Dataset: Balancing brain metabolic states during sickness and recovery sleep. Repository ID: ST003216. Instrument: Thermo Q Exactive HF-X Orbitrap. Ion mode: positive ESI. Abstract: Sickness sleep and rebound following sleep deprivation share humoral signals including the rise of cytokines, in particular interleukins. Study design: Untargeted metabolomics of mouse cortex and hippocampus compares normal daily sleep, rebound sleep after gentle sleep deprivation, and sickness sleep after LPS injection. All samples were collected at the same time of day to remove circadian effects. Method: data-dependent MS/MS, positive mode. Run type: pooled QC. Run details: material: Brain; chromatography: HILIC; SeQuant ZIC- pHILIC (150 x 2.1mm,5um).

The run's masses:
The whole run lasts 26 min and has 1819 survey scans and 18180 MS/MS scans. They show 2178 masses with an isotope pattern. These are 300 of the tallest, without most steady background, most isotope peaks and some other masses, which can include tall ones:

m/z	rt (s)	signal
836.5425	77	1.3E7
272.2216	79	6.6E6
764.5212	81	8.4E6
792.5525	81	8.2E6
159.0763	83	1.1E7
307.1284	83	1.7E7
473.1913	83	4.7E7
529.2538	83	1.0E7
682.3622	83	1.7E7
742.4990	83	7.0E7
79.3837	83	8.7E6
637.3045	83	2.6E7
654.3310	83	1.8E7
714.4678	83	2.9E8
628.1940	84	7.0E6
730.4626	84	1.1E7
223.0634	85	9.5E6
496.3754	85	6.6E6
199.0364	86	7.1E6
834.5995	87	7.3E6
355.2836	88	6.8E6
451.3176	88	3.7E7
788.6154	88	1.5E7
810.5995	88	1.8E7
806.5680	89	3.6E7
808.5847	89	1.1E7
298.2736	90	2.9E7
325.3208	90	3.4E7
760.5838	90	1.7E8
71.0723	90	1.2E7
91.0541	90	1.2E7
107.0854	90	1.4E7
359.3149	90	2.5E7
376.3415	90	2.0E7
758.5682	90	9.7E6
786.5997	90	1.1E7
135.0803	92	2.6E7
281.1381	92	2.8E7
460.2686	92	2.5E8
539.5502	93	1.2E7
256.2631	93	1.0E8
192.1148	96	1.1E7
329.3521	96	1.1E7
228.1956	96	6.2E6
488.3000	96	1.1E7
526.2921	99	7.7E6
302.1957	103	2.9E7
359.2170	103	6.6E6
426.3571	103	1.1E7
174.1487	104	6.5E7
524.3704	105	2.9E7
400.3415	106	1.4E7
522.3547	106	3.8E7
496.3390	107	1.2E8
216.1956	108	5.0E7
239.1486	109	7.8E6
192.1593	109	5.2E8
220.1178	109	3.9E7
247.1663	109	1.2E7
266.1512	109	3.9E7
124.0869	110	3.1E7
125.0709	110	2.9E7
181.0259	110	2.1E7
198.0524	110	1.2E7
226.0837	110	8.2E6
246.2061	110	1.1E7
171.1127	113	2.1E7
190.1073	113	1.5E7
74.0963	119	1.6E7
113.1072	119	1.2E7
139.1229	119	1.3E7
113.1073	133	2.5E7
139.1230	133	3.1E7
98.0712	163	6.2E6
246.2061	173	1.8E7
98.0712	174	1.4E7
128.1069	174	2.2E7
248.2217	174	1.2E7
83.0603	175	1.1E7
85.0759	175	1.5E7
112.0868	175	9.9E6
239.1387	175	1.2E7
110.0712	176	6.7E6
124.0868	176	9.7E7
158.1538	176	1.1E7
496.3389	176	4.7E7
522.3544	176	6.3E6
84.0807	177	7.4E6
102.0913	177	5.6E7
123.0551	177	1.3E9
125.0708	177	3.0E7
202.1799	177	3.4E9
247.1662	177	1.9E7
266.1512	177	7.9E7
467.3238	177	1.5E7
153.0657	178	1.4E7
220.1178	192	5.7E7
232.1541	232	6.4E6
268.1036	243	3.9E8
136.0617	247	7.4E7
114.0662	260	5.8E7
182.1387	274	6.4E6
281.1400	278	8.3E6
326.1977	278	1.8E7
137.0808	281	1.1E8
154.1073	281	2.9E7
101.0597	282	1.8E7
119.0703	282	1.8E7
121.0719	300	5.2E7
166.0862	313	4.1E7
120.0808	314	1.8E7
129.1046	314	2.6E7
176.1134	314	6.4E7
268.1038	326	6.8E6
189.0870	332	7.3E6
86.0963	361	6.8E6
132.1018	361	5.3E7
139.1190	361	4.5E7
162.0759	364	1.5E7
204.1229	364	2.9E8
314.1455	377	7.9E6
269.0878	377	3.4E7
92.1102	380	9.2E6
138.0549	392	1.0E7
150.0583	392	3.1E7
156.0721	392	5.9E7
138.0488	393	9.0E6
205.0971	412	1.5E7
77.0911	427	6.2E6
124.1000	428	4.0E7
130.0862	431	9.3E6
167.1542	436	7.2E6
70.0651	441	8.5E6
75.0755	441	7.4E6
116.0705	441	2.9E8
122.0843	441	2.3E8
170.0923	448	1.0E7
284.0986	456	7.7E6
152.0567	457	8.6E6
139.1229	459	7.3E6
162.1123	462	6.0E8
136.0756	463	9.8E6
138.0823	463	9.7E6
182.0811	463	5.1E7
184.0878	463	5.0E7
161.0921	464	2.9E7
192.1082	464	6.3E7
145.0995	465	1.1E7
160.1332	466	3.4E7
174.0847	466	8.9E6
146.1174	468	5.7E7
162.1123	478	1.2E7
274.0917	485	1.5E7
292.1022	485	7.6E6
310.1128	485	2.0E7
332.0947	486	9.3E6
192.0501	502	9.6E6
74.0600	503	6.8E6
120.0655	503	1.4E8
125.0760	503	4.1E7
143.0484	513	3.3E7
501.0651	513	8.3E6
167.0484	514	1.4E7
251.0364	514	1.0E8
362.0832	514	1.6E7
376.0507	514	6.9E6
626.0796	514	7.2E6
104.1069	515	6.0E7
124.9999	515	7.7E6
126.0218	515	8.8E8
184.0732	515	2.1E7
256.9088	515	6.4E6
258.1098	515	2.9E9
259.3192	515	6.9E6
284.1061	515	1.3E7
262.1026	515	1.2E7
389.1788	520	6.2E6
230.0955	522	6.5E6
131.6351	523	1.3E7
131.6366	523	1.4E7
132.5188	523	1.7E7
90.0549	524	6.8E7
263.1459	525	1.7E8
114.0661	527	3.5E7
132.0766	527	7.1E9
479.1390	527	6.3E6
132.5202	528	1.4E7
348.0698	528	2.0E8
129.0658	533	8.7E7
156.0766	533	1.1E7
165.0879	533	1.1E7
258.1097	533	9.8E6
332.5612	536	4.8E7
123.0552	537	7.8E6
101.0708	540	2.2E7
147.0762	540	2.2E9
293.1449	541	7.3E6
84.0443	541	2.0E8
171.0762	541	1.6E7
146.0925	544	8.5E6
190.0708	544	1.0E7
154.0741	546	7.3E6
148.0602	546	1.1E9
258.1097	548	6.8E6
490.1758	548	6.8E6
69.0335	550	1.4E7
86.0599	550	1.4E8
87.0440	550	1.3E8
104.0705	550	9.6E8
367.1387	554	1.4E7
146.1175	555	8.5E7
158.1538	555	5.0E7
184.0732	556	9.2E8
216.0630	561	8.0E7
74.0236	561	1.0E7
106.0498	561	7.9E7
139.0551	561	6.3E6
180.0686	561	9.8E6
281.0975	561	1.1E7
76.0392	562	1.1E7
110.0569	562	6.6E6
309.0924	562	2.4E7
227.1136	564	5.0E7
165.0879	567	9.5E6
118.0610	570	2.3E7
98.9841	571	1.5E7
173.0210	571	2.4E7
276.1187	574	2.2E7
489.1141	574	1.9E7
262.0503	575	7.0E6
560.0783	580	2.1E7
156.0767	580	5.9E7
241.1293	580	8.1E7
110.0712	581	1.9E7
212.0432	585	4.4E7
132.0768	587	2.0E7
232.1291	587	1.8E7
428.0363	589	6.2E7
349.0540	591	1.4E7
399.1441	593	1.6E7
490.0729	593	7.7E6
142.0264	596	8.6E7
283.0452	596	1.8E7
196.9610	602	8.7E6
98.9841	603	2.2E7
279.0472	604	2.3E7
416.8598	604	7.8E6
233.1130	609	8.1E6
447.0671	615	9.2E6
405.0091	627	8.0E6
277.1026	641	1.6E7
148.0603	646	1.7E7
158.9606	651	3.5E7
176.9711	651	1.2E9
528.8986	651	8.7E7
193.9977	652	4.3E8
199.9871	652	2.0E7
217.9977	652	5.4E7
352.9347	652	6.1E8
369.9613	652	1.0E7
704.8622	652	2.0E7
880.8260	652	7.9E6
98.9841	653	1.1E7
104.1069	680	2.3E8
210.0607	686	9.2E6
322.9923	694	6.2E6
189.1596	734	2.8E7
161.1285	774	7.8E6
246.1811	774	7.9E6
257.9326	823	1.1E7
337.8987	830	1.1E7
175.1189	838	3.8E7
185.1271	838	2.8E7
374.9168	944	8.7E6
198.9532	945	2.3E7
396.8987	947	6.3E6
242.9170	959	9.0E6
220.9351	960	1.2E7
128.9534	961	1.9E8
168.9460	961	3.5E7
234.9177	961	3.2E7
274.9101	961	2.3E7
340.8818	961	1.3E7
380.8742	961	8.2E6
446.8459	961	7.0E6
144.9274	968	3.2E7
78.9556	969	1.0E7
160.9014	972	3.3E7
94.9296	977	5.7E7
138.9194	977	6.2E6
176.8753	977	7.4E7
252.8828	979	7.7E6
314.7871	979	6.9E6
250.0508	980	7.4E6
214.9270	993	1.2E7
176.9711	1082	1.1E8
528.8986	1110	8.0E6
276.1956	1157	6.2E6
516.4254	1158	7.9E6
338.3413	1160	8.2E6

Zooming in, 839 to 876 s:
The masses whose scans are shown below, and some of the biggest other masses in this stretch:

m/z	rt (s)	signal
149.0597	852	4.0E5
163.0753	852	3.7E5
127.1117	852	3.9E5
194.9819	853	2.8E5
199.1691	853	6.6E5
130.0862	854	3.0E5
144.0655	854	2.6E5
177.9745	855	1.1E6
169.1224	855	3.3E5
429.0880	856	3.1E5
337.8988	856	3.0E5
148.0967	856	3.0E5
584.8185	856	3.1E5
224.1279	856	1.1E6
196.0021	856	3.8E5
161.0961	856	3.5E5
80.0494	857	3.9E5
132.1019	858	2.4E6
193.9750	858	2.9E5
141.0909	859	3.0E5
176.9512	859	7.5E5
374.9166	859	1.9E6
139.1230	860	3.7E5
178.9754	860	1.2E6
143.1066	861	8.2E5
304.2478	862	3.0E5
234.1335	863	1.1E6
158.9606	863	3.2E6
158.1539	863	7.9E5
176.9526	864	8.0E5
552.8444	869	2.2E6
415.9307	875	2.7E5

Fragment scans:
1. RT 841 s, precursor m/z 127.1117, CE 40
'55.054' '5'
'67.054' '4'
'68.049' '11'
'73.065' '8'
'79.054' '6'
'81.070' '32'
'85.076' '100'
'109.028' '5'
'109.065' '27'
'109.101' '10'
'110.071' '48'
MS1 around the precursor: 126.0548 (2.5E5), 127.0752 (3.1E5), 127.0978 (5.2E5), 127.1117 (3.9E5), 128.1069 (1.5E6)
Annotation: Ion C8H15O+, likely [M+H]+ of C8H14O; structure open. The spectrum may be mixed.

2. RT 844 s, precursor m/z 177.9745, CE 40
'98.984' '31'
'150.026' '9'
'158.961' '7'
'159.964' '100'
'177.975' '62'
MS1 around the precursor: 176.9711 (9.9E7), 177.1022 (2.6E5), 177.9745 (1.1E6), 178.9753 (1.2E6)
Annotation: The ion is CH7O6P2+. The selected precursor is its M+1 isotope peak.

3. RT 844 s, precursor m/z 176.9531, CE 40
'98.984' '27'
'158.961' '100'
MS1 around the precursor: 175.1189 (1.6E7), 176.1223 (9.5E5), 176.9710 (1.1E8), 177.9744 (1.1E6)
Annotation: Reads as inorganic or metal-containing ion. The spectrum may be mixed.

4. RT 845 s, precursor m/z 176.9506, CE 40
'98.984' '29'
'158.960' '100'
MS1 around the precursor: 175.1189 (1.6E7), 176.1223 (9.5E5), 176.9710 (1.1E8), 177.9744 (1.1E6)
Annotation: Reads as inorganic or metal-containing ion. The spectrum may be mixed.

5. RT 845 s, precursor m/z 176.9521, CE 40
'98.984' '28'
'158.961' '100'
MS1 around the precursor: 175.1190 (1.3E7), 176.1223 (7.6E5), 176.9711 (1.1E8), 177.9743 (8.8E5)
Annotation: Reads as inorganic or metal-containing ion. The spectrum may be mixed.

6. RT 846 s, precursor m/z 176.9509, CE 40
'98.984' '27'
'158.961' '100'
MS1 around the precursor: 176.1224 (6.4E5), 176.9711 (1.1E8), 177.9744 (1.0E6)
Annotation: Reads as inorganic or metal-containing ion. The spectrum may be mixed.

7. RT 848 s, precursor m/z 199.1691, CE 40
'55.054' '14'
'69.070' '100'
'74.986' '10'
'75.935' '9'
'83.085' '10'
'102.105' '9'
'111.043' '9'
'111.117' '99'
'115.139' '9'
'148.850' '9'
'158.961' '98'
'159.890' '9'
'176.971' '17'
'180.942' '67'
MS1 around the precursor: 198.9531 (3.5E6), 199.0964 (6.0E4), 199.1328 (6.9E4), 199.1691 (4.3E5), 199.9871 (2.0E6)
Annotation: The ion is C12H23O2+.
Assigned peaks:
  m/z 55.054 C4H7+
  m/z 69.070 C5H9+
  m/z 83.085 C6H11+
  m/z 111.117 C8H15+ loss of C4H8O2

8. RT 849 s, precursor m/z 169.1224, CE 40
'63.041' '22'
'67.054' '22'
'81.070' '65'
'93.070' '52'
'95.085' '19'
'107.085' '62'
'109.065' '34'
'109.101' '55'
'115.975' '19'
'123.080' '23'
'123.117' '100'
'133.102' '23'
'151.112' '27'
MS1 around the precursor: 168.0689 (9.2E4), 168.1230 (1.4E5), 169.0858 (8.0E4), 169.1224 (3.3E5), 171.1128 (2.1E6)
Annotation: Ion C10H17O2+, likely [M+H]+ of C10H16O2; structure open.
Assigned peaks:
  m/z 67.054 C5H7+
  m/z 81.070 C6H9+ loss of C4H8O2
  m/z 93.070 C7H9+ loss of C3H8O2
  m/z 95.085 C7H11+ loss of C3H6O2
  m/z 107.085 C8H11+ loss of C2H6O2
  m/z 109.065 C7H9O+ loss of C3H8O
  m/z 109.101 C8H13+ loss of C2H4O2
  m/z 123.080 C8H11O+ loss of C2H6O
  m/z 123.117 C9H15+ loss of CH2O2
  m/z 133.102 C10H13+ loss of 2 H2O
  m/z 151.112 C10H15O+ loss of H2O

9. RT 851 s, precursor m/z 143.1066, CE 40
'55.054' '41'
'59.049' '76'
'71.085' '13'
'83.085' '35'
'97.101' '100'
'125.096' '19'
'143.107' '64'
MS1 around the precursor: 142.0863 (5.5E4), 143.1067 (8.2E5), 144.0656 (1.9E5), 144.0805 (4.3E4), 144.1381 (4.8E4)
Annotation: The ion is C8H15O2+.
Assigned peaks:
  m/z 55.054 C4H7+ loss of C4H8O2
  m/z 59.049 C3H7O+ loss of C5H8O
  m/z 71.085 C5H11+ loss of C3H4O2
  m/z 83.085 C6H11+ loss of C2H4O2
  m/z 97.101 C7H13+ loss of CH2O2
  m/z 125.096 C8H13O+ loss of H2O
  m/z 143.107 C8H15O2+ precursor

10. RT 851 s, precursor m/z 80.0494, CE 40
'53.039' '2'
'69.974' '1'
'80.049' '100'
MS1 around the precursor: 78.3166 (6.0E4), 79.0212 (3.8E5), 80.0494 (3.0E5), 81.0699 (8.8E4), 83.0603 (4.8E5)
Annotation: The ion is C5H6N+.
Assigned peaks:
  m/z 53.039 C4H5+ loss of HCN
  m/z 80.049 C5H6N+ precursor

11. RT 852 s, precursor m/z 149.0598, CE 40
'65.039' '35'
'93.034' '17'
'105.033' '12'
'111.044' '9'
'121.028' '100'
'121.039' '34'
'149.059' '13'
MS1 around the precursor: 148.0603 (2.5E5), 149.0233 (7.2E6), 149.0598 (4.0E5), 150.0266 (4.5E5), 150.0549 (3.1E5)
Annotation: The ion is C9H9O2+.
Assigned peaks:
  m/z 65.039 C5H5+ loss of C4H4O2
  m/z 93.034 C6H5O+ loss of C3H4O
  m/z 105.033 C7H5O+ loss of C2H4O
  m/z 111.044 C6H7O2+ loss of C3H2
  m/z 121.028 C7H5O2+ loss of C2H4
  m/z 149.059 C9H9O2+ precursor
Candidates for C9H10O3 [M+H-H2O]+, with the chance of each:
  Ethyl salicylate, CCOC(=O)c1ccccc1O (0.20)
  2-Ethoxybenzoic acid, CCOc1ccccc1C(=O)O (0.03)
  none of these (0.77)

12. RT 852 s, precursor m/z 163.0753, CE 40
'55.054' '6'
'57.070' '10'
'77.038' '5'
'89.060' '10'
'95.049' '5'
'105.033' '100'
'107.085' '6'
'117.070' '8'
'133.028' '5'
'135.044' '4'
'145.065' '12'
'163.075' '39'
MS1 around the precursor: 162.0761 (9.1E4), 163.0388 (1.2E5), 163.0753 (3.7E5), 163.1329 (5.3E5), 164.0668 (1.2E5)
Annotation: The ion is C10H11O2+.
Assigned peaks:
  m/z 55.054 C4H7+
  m/z 77.038 C6H5+ loss of C4H6O2
  m/z 95.049 C6H7O+ loss of C4H4O
  m/z 105.033 C7H5O+ loss of C3H6O
  m/z 107.085 C8H11+ loss of C2O2
  m/z 117.070 C9H9+ loss of CH2O2
  m/z 133.028 C8H5O2+ loss of C2H6
  m/z 135.044 C8H7O2+ loss of C2H4
  m/z 145.065 C10H9O+ loss of H2O
  m/z 163.075 C10H11O2+ precursor
Candidates for C10H10O2 [M+H]+, with the chance of each:
  Benzoylacetone, CC(=O)CC(=O)c1ccccc1 (0.18)
  none of these (0.82)

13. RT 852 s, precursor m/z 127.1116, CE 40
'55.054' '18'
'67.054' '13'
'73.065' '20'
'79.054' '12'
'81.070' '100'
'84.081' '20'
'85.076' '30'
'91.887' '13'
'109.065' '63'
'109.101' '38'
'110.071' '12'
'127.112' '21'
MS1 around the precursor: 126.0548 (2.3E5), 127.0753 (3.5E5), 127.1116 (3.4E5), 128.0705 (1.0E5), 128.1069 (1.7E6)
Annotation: Losses from the precursor: H2O to 109.101, C2H6O to 81.070. Fragments with one fitting formula: 109.101 C8H13+, 85.076 C4H9N2+, 84.081 C5H10N+, 81.070 C6H9+, 73.065 C4H9O+, 67.054 C5H7+, 55.054 C4H7+. Commonly read as 84.081 (lysine or pipecolate immonium), though other structures fit. No formula scored well. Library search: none. The spectrum may be mixed.

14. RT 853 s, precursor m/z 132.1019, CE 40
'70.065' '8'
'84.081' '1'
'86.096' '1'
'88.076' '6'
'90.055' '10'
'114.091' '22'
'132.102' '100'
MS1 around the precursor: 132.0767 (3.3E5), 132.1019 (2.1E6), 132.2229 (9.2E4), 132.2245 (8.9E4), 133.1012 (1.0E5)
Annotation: Level 3: C6H13NO2 | [M+H]+ | 4-(2-Hydroxyethyl)morpholine or isomer | OCCN1CCOCC1.
Assigned peaks:
  m/z 70.065 C4H8N+ loss of C2H6O2
  m/z 84.081 C5H10N+ loss of CH4O2
  m/z 86.096 C5H12N+ loss of CH2O2
  m/z 88.076 C4H10NO+ loss of C2H4O
  m/z 114.091 C6H12NO+ loss of H2O
  m/z 132.102 C6H14NO2+ precursor

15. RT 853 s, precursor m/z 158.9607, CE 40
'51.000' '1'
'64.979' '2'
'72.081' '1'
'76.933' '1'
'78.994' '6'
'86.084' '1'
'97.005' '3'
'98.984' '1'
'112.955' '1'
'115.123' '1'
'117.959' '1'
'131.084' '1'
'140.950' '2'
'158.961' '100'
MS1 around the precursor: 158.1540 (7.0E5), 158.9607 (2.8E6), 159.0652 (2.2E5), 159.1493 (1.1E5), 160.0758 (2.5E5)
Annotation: The ion is CH5O5P2+. Another ion of the same compound would help confirm this.
Assigned peaks:
  m/z 112.955 H3O3P2+ loss of CH2O2
  m/z 140.950 CH3O4P2+ loss of H2O
  m/z 158.961 CH5O5P2+ precursor

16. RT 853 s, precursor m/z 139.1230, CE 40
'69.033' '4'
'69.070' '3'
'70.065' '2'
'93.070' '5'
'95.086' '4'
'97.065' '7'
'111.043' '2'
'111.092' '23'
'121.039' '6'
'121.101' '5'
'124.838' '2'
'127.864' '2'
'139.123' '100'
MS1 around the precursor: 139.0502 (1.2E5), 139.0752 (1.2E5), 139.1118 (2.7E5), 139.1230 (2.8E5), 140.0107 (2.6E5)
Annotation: The ion is C8H15N2+.
Assigned peaks:
  m/z 69.070 C5H9+ loss of C3H6N2
  m/z 70.065 C4H8N+ loss of C4H7N
  m/z 93.070 C7H9+ loss of CH6N2
  m/z 95.086 C7H11+ loss of CH4N2
  m/z 111.092 C6H11N2+ loss of C2H4
  m/z 139.123 C8H15N2+ precursor

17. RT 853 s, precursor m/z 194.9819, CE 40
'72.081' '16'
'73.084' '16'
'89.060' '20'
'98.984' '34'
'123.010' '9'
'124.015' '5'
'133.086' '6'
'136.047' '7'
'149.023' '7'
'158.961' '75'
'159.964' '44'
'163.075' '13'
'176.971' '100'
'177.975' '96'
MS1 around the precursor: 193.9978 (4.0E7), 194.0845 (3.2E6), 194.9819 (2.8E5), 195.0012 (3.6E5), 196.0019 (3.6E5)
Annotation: The ion is CH9O7P2+. Another ion of the same compound would help confirm this.
Assigned peaks:
  m/z 98.984 H4O4P+ loss of CH5O3P
  m/z 158.961 CH5O5P2+ loss of 2 H2O
  m/z 176.971 CH7O6P2+ loss of H2O

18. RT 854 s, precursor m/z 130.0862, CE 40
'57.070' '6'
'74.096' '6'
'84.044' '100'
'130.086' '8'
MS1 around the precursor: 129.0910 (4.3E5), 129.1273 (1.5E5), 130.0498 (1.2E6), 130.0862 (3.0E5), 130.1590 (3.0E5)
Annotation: Ion C6H12NO2+, likely [M+H]+ of C6H11NO2; structure open. Class: Carboxylic acids and derivatives.
Assigned peaks:
  m/z 57.070 C4H9+ loss of C2H3NO2
  m/z 74.096 C4H12N+ loss of C2O2
  m/z 84.044 C4H6NO+ loss of C2H6O
  m/z 130.086 C6H12NO2+ precursor
Candidates for C6H11NO2 [M+H]+, with the chance of each:
  Pipecolic acid, O=C(O)C1CCCCN1 (0.32)
  none of these (0.68)

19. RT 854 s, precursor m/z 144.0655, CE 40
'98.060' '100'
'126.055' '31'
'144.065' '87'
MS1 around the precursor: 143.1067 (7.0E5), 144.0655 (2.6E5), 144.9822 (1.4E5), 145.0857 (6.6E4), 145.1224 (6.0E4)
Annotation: The ion is C6H10NO3+. Another ion of the same compound would help confirm this.
Assigned peaks:
  m/z 98.060 C5H8NO+ loss of CH2O2
  m/z 126.055 C6H8NO2+ loss of H2O
  m/z 144.065 C6H10NO3+ precursor

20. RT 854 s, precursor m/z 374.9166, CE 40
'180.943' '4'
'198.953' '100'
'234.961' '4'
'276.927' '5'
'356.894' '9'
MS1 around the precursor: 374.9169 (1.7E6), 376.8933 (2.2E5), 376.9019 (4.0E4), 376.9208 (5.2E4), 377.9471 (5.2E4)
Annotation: Reads as inorganic or metal-containing ion.

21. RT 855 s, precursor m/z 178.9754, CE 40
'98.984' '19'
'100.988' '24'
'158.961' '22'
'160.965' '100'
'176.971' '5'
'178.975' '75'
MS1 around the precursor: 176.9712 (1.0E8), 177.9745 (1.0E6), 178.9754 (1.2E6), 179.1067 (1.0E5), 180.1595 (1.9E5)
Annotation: Reads as inorganic or metal-containing ion.

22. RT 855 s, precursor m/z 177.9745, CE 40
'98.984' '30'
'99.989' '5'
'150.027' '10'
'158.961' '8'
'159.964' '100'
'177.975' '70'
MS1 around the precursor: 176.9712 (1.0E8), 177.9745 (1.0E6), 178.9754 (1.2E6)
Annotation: The ion is CH7O6P2+. The selected precursor is its M+1 isotope peak.

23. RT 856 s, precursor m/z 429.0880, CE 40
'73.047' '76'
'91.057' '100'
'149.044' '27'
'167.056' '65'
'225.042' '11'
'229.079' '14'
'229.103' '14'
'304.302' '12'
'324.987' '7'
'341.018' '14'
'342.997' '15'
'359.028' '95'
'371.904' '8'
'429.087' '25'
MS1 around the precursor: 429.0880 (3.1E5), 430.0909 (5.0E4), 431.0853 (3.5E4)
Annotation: Reads as siloxane background ion.

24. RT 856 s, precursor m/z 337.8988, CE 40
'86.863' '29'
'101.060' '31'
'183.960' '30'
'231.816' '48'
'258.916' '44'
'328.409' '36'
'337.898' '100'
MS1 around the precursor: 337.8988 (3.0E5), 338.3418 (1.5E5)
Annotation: Reads as inorganic or metal-containing ion.

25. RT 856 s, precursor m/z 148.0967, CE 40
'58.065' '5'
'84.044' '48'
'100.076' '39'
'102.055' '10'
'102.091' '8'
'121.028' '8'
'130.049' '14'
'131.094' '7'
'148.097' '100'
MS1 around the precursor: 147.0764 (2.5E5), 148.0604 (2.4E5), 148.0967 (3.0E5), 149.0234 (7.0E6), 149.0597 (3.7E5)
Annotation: The ion is C6H14NO3+. Class: Carboxylic acids and derivatives.
Assigned peaks:
  m/z 58.065 C3H8N+ loss of C3H6O3
  m/z 84.044 C4H6NO+
  m/z 100.076 C5H10NO+ loss of CH4O2
  m/z 102.055 C4H8NO2+ loss of C2H6O
  m/z 102.091 C5H12NO+ loss of CH2O2
  m/z 148.097 C6H14NO3+ precursor

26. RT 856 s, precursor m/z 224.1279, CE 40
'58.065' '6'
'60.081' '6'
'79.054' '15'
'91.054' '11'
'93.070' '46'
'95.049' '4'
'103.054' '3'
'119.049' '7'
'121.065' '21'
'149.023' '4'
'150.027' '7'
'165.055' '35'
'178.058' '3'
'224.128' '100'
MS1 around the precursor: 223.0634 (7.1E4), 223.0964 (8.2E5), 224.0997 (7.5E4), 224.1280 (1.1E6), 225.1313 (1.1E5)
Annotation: The ion is C12H18NO3+.
Assigned peaks:
  m/z 58.065 C3H8N+
  m/z 60.081 C3H10N+
  m/z 79.054 C6H7+
  m/z 91.054 C7H7+
  m/z 93.070 C7H9+
  m/z 95.049 C6H7O+
  m/z 103.054 C8H7+
  m/z 119.049 C8H7O+
  m/z 121.065 C8H9O+
  m/z 165.055 C9H9O3+ loss of C3H9N
  m/z 224.128 C12H18NO3+ precursor
Candidates for C12H18NO3 [M]+, with the chance of each:
  tyrosine betaine, C[N+](C)(C)C(Cc1ccc(O)cc1)C(=O)O (0.10)
  C[N+](C)(C)CC(OC(=O)O)c1ccccc1 (in silico) (0.05)
  none of these (0.85)

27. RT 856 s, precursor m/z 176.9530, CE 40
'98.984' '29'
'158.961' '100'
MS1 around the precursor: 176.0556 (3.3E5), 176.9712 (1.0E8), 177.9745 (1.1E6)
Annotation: Reads as inorganic or metal-containing ion. The spectrum may be mixed.

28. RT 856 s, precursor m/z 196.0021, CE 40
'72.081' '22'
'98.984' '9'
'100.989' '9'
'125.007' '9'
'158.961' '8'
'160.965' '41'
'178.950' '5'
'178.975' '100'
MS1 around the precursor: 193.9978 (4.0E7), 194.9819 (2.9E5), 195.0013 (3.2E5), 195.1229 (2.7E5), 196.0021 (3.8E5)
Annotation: Reads as inorganic or metal-containing ion.

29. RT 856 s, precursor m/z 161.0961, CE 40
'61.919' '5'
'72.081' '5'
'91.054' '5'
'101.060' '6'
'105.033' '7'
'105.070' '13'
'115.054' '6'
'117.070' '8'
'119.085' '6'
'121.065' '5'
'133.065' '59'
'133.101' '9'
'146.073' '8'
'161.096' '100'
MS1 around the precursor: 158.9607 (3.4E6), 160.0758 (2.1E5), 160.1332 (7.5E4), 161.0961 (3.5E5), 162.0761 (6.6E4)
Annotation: The ion is C11H13O+. This scan alone may not settle the call.
Assigned peaks:
  m/z 91.054 C7H7+ loss of C4H6O
  m/z 105.033 C7H5O+ loss of C4H8
  m/z 105.070 C8H9+ loss of C3H4O
  m/z 115.054 C9H7+ loss of C2H6O
  m/z 117.070 C9H9+ loss of C2H4O
  m/z 119.085 C9H11+ loss of C2H2O
  m/z 121.065 C8H9O+ loss of C3H4
  m/z 133.065 C9H9O+ loss of C2H4
  m/z 133.101 C10H13+ loss of CO
  m/z 146.073 C10H10O+•
  m/z 161.096 C11H13O+ precursor

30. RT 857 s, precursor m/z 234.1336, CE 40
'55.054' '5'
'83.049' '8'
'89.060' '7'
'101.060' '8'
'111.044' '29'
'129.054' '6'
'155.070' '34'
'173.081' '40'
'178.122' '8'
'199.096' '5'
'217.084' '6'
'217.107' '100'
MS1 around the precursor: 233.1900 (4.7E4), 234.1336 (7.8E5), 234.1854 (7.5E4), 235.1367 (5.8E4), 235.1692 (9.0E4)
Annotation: The ion is C10H20NO5+.
Assigned peaks:
  m/z 55.054 C4H7+
  m/z 83.049 C5H7O+
  m/z 89.060 C4H9O2+
  m/z 101.060 C5H9O2+
  m/z 111.044 C6H7O2+
  m/z 129.054 C6H9O3+
  m/z 155.070 C8H11O3+
  m/z 173.081 C8H13O4+ loss of C2H7NO
  m/z 199.096 C10H15O4+ loss of H2O + NH3
  m/z 217.107 C10H17O5+ loss of NH3

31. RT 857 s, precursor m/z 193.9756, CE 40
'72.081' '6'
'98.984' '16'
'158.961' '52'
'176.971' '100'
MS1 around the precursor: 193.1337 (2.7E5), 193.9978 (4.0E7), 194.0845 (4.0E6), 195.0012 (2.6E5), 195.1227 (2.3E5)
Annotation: Reads as inorganic or metal-containing ion. The spectrum may be mixed.

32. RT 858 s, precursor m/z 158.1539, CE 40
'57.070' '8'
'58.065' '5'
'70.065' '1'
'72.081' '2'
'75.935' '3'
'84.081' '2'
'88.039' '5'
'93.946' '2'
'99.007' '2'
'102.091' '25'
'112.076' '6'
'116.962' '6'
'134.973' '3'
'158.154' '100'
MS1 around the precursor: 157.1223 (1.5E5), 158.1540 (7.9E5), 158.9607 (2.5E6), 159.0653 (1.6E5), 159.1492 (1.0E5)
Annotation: The ion is C9H20NO+.
Assigned peaks:
  m/z 57.070 C4H9+
  m/z 58.065 C3H8N+
  m/z 70.065 C4H8N+ loss of C5H12O
  m/z 72.081 C4H10N+ loss of C5H10O
  m/z 84.081 C5H10N+ loss of C4H10O
  m/z 102.091 C5H12NO+ loss of C4H8
  m/z 158.154 C9H20NO+ precursor

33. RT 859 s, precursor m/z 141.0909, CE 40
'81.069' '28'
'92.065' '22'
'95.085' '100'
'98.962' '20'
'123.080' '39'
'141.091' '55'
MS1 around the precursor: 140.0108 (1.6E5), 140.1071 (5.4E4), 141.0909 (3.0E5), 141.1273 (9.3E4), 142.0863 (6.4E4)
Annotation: The ion is C8H13O2+.
Assigned peaks:
  m/z 81.069 C6H9+ loss of C2H4O2
  m/z 95.085 C7H11+ loss of CH2O2
  m/z 123.080 C8H11O+ loss of H2O
  m/z 141.091 C8H13O2+ precursor

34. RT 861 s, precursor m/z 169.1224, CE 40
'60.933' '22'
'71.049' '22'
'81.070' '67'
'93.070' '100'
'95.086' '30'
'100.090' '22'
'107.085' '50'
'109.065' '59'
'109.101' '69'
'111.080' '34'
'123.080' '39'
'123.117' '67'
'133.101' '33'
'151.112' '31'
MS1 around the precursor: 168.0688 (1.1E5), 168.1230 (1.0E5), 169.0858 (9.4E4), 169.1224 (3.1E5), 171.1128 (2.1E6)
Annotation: Ion C10H17O2+, likely [M+H]+ of C10H16O2; structure open. Class: Lactones.
Assigned peaks:
  m/z 71.049 C4H7O+ loss of C6H10O
  m/z 81.070 C6H9+ loss of C4H8O2
  m/z 93.070 C7H9+ loss of C3H8O2
  m/z 95.086 C7H11+ loss of C3H6O2
  m/z 107.085 C8H11+ loss of C2H6O2
  m/z 109.065 C7H9O+ loss of C3H8O
  m/z 109.101 C8H13+ loss of C2H4O2
  m/z 111.080 C7H11O+ loss of C3H6O
  m/z 123.080 C8H11O+ loss of C2H6O
  m/z 123.117 C9H15+ loss of CH2O2
  m/z 133.101 C10H13+ loss of 2 H2O
  m/z 151.112 C10H15O+ loss of H2O

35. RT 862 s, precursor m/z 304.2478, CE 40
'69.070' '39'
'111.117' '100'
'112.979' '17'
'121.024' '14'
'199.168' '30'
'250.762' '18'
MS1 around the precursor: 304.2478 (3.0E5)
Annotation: [M+NH4]+ of C16H30O4; probably 2,2,4-Trimethyl-1,3-pentadienol diisobutyrate, CC(C)C(=O)OCC(C)(C)C(OC(=O)C(C)C)C(C)C or a near isomer. Class: Carboxylic acids and derivatives.
Assigned peaks:
  m/z 69.070 C5H9+
  m/z 111.117 C8H15+
  m/z 199.168 C12H23O2+
Candidates for C16H30O4 [M+NH4]+, with the chance of each:
  2,2,4-Trimethyl-1,3-pentadienol diisobutyrate, CC(C)C(=O)OCC(C)(C)C(OC(=O)C(C)C)C(C)C (0.44)
  none of these (0.56)

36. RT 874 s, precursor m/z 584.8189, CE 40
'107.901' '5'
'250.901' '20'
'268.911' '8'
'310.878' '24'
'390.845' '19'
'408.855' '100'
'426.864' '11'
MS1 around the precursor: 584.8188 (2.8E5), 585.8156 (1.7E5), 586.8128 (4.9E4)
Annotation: Reads as inorganic or metal-containing ion.

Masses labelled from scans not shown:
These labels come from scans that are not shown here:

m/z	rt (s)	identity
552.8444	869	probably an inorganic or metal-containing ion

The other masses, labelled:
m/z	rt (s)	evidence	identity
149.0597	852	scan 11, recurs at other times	C9H9O2+ (perhaps background, or a peak's tail)
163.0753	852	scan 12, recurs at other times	C10H11O2+ (perhaps background, or a peak's tail)
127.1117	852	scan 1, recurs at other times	probably C8H14O [M+H]+ (the spectrum may be mixed) (perhaps background, or a peak's tail)
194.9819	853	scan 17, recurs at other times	probably CH9O7P2+ (perhaps background, or a peak's tail)
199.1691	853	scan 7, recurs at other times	C12H23O2+ (perhaps background, or a peak's tail)
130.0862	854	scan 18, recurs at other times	probably C6H11NO2 [M+H]+ (perhaps background, or a peak's tail)
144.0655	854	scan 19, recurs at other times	probably C6H10NO3+ (perhaps background, or a peak's tail)
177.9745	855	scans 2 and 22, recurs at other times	perhaps an isotope peak of CH7O6P2+ (perhaps background, or a peak's tail)
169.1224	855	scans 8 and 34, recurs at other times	probably C10H16O2 [M+H]+ (perhaps background, or a peak's tail)
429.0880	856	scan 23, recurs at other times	probably a siloxane background ion (perhaps background, or a peak's tail)
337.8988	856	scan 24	probably an inorganic or metal-containing ion
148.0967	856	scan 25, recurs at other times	C6H14NO3+ (perhaps background, or a peak's tail)
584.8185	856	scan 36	probably an inorganic or metal-containing ion
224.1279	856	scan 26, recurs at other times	C12H18NO3+ (perhaps background, or a peak's tail)
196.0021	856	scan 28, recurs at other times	probably an inorganic or metal-containing ion (perhaps background, or a peak's tail)
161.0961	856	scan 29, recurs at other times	probably C11H13O+ (perhaps background, or a peak's tail)
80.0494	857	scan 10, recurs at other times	C5H6N+ (perhaps background, or a peak's tail)
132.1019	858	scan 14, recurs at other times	tentatively 4-(2-Hydroxyethyl)morpholine or an isomer, C6H13NO2 [M+H]+, usually a lab contaminant (perhaps background, or a peak's tail)
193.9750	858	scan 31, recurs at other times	probably an inorganic or metal-containing ion (perhaps background, or a peak's tail)
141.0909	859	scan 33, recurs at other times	C8H13O2+ (perhaps background, or a peak's tail)
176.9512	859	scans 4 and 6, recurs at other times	probably an inorganic or metal-containing ion (perhaps background, or a peak's tail)
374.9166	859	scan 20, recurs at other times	probably an inorganic or metal-containing ion (perhaps background, or a peak's tail)
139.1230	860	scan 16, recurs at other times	C8H15N2+ (perhaps background, or a peak's tail)
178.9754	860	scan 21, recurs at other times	probably an inorganic or metal-containing ion (perhaps background, or a peak's tail)
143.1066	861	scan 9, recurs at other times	C8H15O2+ (perhaps background, or a peak's tail)
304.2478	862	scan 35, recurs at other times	likely 2,2,4-Trimethyl-1,3-pentadienol diisobutyrate or an isomer, C16H30O4 [M+NH4]+, usually a lab contaminant (perhaps background, or a peak's tail)
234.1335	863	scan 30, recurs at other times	C10H20NO5+ (perhaps background, or a peak's tail)
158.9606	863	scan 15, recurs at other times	probably CH5O5P2+ (perhaps background, or a peak's tail)
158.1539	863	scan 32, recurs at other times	C9H20NO+ (perhaps background, or a peak's tail)
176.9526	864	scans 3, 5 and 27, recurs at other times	probably an inorganic or metal-containing ion (perhaps background, or a peak's tail)
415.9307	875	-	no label